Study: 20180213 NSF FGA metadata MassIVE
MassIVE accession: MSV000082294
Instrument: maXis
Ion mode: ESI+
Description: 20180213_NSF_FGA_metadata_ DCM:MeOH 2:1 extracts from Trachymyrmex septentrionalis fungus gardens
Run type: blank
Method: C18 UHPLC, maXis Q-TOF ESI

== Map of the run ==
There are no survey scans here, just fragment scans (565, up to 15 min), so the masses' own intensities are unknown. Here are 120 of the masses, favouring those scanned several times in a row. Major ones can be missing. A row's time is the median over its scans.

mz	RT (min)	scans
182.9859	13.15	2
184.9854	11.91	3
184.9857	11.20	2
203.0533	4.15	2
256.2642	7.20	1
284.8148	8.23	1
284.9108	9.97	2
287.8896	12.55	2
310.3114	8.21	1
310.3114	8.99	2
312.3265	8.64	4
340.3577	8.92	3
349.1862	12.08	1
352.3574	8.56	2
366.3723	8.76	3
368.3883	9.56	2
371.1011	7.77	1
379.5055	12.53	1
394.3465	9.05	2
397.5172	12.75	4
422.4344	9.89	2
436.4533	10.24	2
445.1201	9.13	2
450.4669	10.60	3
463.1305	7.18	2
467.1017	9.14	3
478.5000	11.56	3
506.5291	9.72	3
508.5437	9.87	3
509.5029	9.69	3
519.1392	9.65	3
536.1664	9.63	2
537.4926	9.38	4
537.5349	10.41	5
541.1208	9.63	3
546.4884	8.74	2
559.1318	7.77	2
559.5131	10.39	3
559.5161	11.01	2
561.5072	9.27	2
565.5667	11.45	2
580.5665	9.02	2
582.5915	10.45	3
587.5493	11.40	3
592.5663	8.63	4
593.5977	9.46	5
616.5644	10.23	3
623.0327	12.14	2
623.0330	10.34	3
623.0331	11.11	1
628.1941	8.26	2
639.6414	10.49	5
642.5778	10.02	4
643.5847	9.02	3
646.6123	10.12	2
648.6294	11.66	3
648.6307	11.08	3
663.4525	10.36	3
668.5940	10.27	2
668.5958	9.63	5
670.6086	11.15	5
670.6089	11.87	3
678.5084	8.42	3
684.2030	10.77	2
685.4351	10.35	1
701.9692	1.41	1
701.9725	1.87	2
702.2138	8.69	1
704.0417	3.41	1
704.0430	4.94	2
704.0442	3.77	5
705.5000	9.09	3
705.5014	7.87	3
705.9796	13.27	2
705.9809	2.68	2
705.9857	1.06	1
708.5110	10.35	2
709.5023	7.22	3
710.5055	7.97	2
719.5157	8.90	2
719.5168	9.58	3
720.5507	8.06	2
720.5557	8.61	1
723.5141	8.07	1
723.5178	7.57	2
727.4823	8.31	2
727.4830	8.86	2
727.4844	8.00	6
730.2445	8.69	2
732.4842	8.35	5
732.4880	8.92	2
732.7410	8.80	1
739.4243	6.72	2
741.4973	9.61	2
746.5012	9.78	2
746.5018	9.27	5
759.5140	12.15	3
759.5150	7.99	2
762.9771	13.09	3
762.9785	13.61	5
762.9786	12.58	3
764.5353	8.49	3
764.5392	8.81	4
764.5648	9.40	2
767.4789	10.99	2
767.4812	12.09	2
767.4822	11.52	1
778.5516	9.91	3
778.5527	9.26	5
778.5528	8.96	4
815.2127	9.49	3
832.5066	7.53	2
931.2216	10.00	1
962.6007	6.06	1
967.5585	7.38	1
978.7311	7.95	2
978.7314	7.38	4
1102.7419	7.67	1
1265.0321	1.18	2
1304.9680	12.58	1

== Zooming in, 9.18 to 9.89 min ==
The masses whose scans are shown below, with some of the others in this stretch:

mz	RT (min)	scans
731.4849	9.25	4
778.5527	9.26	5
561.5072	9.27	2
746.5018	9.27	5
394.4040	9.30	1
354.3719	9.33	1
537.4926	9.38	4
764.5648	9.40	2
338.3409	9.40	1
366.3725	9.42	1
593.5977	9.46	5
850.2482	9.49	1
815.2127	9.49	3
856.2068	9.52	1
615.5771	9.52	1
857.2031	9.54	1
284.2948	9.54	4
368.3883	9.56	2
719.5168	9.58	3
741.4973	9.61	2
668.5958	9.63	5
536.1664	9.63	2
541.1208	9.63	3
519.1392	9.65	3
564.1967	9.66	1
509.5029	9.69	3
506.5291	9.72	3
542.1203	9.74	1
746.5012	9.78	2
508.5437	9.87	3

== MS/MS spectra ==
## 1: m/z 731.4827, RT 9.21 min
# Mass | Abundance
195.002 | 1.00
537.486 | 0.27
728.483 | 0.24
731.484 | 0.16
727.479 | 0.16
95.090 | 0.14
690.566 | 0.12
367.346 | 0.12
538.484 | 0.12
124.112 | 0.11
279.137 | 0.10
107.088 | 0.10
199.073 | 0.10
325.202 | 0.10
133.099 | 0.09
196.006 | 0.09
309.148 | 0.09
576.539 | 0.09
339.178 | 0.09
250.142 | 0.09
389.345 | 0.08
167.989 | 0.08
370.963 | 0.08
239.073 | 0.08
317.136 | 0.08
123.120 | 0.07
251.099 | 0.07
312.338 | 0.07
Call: Tentative composition C37H73NaO10P+.
Peak assignments:
- 731.484 = C37H73NaO10P+ (precursor)
- 195.002 = C3H9NaO6P+

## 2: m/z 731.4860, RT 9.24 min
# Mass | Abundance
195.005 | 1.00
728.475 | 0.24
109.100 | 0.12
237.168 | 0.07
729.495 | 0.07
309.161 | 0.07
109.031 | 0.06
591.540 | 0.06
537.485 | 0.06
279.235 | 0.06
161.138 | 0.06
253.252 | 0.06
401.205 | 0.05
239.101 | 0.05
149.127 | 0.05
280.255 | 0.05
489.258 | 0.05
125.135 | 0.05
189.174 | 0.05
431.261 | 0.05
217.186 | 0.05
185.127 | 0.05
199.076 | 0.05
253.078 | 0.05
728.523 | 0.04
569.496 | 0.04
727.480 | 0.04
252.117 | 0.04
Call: Tentative composition C37H73NaO10P+.
Peak assignments:
- 489.258 = C22H43NaO8P+
- 253.252 = C17H33O+
- 237.168 = C11H25O5+
- 199.076 = C13H11O2+

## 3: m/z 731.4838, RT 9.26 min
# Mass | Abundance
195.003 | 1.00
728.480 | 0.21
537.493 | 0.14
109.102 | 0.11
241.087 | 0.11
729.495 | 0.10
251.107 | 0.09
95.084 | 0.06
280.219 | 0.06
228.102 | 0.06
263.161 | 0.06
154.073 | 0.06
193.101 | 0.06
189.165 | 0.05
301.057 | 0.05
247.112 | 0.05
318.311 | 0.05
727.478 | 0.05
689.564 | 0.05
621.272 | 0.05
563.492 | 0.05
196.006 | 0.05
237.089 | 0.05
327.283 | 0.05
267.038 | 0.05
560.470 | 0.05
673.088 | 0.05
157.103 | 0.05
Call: Likely formula C37H73O10P ([M+Na]+, ion C37H73NaO10P+).
Peak assignments:
- 263.161 = C14H24NaO3+
- 251.107 = C17H15O2+
- 247.112 = C18H15O+
- 241.087 = C15H13O3+
- 193.101 = C15H13+
- 189.165 = C14H21+
- 109.102 = C8H13+

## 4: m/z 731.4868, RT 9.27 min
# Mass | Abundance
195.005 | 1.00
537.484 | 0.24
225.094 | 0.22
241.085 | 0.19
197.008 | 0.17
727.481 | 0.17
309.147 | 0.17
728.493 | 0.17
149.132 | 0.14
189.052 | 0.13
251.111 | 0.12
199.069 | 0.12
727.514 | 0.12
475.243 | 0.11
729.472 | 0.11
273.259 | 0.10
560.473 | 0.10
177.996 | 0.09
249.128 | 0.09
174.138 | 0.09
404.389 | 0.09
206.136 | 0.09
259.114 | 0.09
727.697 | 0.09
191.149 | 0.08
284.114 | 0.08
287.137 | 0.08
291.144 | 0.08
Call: Tentative composition C37H73NaO10P+.
Peak assignments:
- 475.243 = C21H41NaO8P+
- 291.144 = C13H23O7+
- 287.137 = C12H25NaO4P+
- 273.259 = C20H33+
- 259.114 = C10H20NaO6+
- 251.111 = C10H19O7+
- 249.128 = C18H17O+
- 241.085 = C15H13O3+
- 149.132 = C11H17+

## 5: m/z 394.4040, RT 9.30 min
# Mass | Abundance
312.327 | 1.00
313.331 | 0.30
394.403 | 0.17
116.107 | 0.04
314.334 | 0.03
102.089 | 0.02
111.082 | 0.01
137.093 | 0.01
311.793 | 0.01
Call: Likely formula C26H51NO ([M+H]+, ion C26H52NO+). Likely class: Fatty Acyls.
Ranked candidates for C26H51NO [M+H]+:
- 0.17 CCCCCCCCCCCCCCCCCCCC(=O)NC1CCCCC1 (in silico)
- 0.83 other
Peak assignments:
- 394.403 = C26H52NO+ (precursor)
- 312.327 = C20H42NO+ (loss of C6H10)

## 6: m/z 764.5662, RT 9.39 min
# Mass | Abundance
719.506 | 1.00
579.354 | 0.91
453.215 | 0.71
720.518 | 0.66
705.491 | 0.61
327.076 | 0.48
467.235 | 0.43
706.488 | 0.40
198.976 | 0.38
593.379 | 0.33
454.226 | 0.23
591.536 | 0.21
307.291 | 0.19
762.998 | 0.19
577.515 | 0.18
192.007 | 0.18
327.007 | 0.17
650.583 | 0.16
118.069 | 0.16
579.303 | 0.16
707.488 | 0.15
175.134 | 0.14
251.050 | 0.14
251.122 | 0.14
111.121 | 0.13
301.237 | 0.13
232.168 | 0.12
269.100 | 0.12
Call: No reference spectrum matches. Formula: undetermined. Precursor loses C2H7N to 719.506, C3H9N to 705.491.

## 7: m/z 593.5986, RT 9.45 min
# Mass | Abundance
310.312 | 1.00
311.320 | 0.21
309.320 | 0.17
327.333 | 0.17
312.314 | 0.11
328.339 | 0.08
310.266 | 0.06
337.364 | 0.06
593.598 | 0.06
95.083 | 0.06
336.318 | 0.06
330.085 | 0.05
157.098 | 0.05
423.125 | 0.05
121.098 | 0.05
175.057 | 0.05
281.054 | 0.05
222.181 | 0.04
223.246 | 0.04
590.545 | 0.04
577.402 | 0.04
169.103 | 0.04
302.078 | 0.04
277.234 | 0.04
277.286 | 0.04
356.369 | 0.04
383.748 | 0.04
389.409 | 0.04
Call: Tentatively CCCCCCCCCCCCCCCCCC(=O)NCCNC(=O)CCCCCCCCCCCCCCCCC or a related isomer (C38H76N2O2, [M+H]+).
Peak assignments:
- 593.598 = C38H77N2O2+ (precursor)
- 310.312 = C20H40NO+
- 157.098 = C7H13N2O2+
- 121.098 = C4H13N2O2+

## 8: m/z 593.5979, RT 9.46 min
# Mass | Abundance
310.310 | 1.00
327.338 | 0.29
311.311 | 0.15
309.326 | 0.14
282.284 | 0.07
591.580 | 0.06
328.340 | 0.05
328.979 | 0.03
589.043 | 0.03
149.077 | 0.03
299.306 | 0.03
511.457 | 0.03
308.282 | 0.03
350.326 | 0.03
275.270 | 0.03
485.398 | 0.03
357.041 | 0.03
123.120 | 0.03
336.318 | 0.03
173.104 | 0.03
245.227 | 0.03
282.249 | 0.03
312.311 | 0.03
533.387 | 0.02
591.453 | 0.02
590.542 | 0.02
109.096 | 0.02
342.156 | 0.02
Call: [M+H]+ of C38H76N2O2; probably CCCCCCCCCCCCCCCCCC(=O)NCCNC(=O)CCCCCCCCCCCCCCCCC or a near isomer. Likely class: Fatty Acyls.
Peak assignments:
- 327.338 = C20H43N2O+
- 310.310 = C20H40NO+
- 309.326 = C20H41N2+

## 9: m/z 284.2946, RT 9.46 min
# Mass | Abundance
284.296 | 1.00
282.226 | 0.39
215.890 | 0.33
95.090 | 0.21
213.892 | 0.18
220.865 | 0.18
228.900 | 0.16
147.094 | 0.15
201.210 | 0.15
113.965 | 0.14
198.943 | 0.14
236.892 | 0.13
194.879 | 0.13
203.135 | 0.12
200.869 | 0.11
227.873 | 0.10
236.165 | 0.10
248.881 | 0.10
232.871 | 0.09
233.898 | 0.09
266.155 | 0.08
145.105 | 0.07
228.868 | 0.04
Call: Tentative composition C18H38NO+. Much of the strong signal is not assigned to this ion.

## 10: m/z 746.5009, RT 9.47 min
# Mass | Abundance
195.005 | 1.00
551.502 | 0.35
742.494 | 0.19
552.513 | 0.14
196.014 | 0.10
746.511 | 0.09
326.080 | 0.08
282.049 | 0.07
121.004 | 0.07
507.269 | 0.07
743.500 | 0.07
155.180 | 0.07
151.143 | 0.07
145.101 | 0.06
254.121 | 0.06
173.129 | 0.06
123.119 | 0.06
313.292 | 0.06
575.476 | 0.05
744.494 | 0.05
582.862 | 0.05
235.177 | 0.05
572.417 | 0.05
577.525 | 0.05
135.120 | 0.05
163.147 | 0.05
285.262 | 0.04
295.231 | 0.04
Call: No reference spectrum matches. Formula: undetermined. Fragments with one fitting formula: 155.180 C11H23+, 145.101 C11H13+.

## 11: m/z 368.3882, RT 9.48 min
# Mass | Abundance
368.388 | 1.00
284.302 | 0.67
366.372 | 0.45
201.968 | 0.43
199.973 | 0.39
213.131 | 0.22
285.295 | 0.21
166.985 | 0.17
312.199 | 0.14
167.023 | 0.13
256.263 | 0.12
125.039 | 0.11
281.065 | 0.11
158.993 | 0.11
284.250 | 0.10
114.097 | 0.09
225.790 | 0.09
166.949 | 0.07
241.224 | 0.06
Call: Composition C24H50NO+; not identified further. This scan alone may not settle the call. Much of the strong signal is not assigned to this ion.

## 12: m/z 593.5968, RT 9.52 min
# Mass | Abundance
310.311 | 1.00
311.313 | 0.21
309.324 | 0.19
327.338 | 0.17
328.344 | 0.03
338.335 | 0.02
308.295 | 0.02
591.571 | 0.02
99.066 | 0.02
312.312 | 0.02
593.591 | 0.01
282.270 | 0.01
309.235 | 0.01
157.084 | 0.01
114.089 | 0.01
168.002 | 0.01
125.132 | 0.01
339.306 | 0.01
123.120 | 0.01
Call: [M+H]+ of C38H76N2O2; probably CCCCCCCCCCCCCCCCCC(=O)NCCNC(=O)CCCCCCCCCCCCCCCCC or a near isomer. Likely class: Fatty Acyls.
Peak assignments:
- 593.591 = C38H77N2O2+ (precursor)
- 327.338 = C20H43N2O+
- 310.311 = C20H40NO+
- 309.324 = C20H41N2+

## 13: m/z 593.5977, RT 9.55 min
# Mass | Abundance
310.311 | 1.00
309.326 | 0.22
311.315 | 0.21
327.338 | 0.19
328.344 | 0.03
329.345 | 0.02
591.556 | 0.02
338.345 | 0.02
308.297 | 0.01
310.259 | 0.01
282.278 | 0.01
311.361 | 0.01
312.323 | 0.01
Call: [M+H]+ of C38H76N2O2; probably CCCCCCCCCCCCCCCCCC(=O)NCCNC(=O)CCCCCCCCCCCCCCCCC or a near isomer.
Peak assignments:
- 327.338 = C20H43N2O+
- 310.311 = C20H40NO+
- 309.326 = C20H41N2+

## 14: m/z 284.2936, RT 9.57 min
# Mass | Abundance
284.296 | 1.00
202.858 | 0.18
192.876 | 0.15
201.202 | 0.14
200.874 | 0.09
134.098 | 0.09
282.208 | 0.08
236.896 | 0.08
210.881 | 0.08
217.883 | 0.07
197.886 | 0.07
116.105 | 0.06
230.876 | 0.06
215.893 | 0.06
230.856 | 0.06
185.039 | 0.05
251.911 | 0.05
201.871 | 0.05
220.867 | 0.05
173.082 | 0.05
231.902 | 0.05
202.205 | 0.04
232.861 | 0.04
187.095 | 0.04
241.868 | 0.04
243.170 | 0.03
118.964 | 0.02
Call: Tentative composition C18H38NO+. May be an in-source fragment.

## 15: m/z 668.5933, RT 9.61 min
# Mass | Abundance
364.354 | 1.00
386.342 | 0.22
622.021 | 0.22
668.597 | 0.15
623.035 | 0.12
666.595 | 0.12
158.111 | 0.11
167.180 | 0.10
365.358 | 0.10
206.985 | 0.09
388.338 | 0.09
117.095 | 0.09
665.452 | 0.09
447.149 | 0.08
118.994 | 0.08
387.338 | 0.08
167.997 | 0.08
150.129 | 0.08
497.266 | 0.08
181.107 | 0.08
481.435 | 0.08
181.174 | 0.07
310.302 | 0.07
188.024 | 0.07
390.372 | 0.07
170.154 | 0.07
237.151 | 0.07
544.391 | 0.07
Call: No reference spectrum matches. Formula: undetermined. Fragments with one fitting formula: 167.180 C12H23+.

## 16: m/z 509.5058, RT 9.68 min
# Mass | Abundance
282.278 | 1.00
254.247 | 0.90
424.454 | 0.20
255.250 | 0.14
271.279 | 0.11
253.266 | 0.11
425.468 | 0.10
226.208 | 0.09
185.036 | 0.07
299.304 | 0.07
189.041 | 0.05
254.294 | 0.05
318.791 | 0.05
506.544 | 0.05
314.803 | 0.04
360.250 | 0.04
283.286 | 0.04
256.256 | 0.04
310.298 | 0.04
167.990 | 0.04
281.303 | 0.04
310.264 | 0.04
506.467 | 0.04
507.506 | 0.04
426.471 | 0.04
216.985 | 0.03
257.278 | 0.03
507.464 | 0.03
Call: Tentatively N-[2-(tetradecanoylamino)ethyl]hexadecanamide, CCCCCCCCCCCCCCCC(=O)NCCNC(=O)CCCCCCCCCCCCC or a related isomer (C32H64N2O2, [M+H]+). This scan alone may not settle the call.
Peak assignments:
- 425.468 = C29H61O+ (loss of C3H4N2O)
- 424.454 = C28H58NO+ (loss of C4H7NO)
- 299.304 = C18H39N2O+
- 282.278 = C18H36NO+
- 254.247 = C16H32NO+

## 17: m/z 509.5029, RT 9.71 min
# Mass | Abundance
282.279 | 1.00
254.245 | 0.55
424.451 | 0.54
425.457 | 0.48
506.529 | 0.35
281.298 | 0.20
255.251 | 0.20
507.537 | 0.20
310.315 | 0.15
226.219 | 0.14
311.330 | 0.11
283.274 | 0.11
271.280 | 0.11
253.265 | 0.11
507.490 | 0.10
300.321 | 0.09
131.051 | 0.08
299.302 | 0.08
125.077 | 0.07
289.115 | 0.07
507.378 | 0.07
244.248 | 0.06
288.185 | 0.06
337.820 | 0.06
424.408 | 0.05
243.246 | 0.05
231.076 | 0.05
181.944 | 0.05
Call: [M+H]+ of C32H64N2O2; probably N-[2-(tetradecanoylamino)ethyl]hexadecanamide, CCCCCCCCCCCCCCCC(=O)NCCNC(=O)CCCCCCCCCCCCC or a near isomer. Likely class: Fatty Acyls. This scan alone may not settle the call.
Peak assignments:
- 424.451 = C28H58NO+ (loss of C4H7NO)
- 311.330 = C21H43O+
- 283.274 = C17H35N2O+
- 282.279 = C18H36NO+
- 253.265 = C16H33N2+

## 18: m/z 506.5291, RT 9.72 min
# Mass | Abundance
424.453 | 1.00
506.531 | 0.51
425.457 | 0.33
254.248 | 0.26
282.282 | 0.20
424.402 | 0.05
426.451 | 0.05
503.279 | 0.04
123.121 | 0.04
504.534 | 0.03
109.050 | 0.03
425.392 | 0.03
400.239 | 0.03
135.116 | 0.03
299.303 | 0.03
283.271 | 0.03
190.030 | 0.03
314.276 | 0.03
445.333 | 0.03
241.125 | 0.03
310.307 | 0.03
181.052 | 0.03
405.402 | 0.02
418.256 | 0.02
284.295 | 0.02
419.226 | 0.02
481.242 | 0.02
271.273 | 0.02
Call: Tentative composition C34H68NO+.
Ranked candidates for C34H67NO [M+H]+:
- 0.13 N-hexadecyloctadec-9-enamide, CCCCCCCCC=CCCCCCCCC(=O)NCCCCCCCCCCCCCCCC
- 0.04 N-dodecyldocos-13-enamide, CCCCCCCCC=CCCCCCCCCCCCC(=O)NCCCCCCCCCCCC
- 0.03 N-[(Z)-octadec-9-enyl]hexadecanamide, CCCCCCCCC=CCCCCCCCCNC(=O)CCCCCCCCCCCCCCC
- 0.80 other
Peak assignments:
- 506.531 = C34H68NO+ (precursor)
- 424.453 = C28H58NO+ (loss of C6H10)
- 254.248 = C16H32NO+

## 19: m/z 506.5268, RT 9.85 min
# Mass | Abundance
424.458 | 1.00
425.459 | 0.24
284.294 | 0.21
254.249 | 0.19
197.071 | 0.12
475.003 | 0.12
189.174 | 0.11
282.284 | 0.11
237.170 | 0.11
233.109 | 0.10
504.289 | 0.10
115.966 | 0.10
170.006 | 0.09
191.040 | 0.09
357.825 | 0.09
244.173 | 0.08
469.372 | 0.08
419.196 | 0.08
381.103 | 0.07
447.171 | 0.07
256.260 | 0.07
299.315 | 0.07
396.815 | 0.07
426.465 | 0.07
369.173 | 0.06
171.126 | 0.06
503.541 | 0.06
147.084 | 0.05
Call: Tentative composition C34H68NO+. This scan alone may not settle the call. Much of the strong signal is not assigned to this ion.

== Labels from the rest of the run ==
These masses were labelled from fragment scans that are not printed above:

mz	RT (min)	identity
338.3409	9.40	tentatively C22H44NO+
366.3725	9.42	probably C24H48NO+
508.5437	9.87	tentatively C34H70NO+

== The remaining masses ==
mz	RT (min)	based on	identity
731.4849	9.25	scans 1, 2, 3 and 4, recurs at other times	probably C37H73O10P [M+Na]+ (perhaps background, or a peak's tail)
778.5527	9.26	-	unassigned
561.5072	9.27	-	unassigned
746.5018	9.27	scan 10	unassigned
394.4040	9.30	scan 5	probably C26H51NO [M+H]+
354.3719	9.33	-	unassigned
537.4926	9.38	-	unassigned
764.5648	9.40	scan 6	unassigned
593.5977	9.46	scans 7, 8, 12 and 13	likely CCCCCCCCCCCCCCCCCC(=O)NCCNC(=O)CCCCCCCCCCCCCCCCC or an isomer, C38H76N2O2 [M+H]+, usually a lab contaminant
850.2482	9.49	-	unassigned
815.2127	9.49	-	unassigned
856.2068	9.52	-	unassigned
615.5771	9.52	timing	probably [M+Na]+ of the molecule that gives 593.5977 (C38H76N2O2), usually a lab contaminant
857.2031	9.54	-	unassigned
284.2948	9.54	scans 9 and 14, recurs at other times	tentatively C18H38NO+ (the spectrum may be mixed) (perhaps background, or a peak's tail)
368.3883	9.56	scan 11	probably C24H50NO+ (the spectrum may be mixed)
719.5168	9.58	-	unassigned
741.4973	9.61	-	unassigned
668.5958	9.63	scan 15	unassigned
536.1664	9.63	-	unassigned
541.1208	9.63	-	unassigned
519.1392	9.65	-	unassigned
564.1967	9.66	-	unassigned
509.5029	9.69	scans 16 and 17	likely N-[2-(tetradecanoylamino)ethyl]hexadecanamide or an isomer, C32H64N2O2 [M+H]+, usually a lab contaminant
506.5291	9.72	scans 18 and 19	tentatively C34H68NO+
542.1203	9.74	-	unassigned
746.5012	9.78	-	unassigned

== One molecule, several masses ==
- At 9.46 min, 2 masses probably come from one molecule, likely CCCCCCCCCCCCCCCCCC(=O)NCCNC(=O)CCCCCCCCCCCCCCCCC or an isomer (C38H76N2O2), usually a lab contaminant: 593.5977 [M+H]+ and 615.5771 [M+Na]+.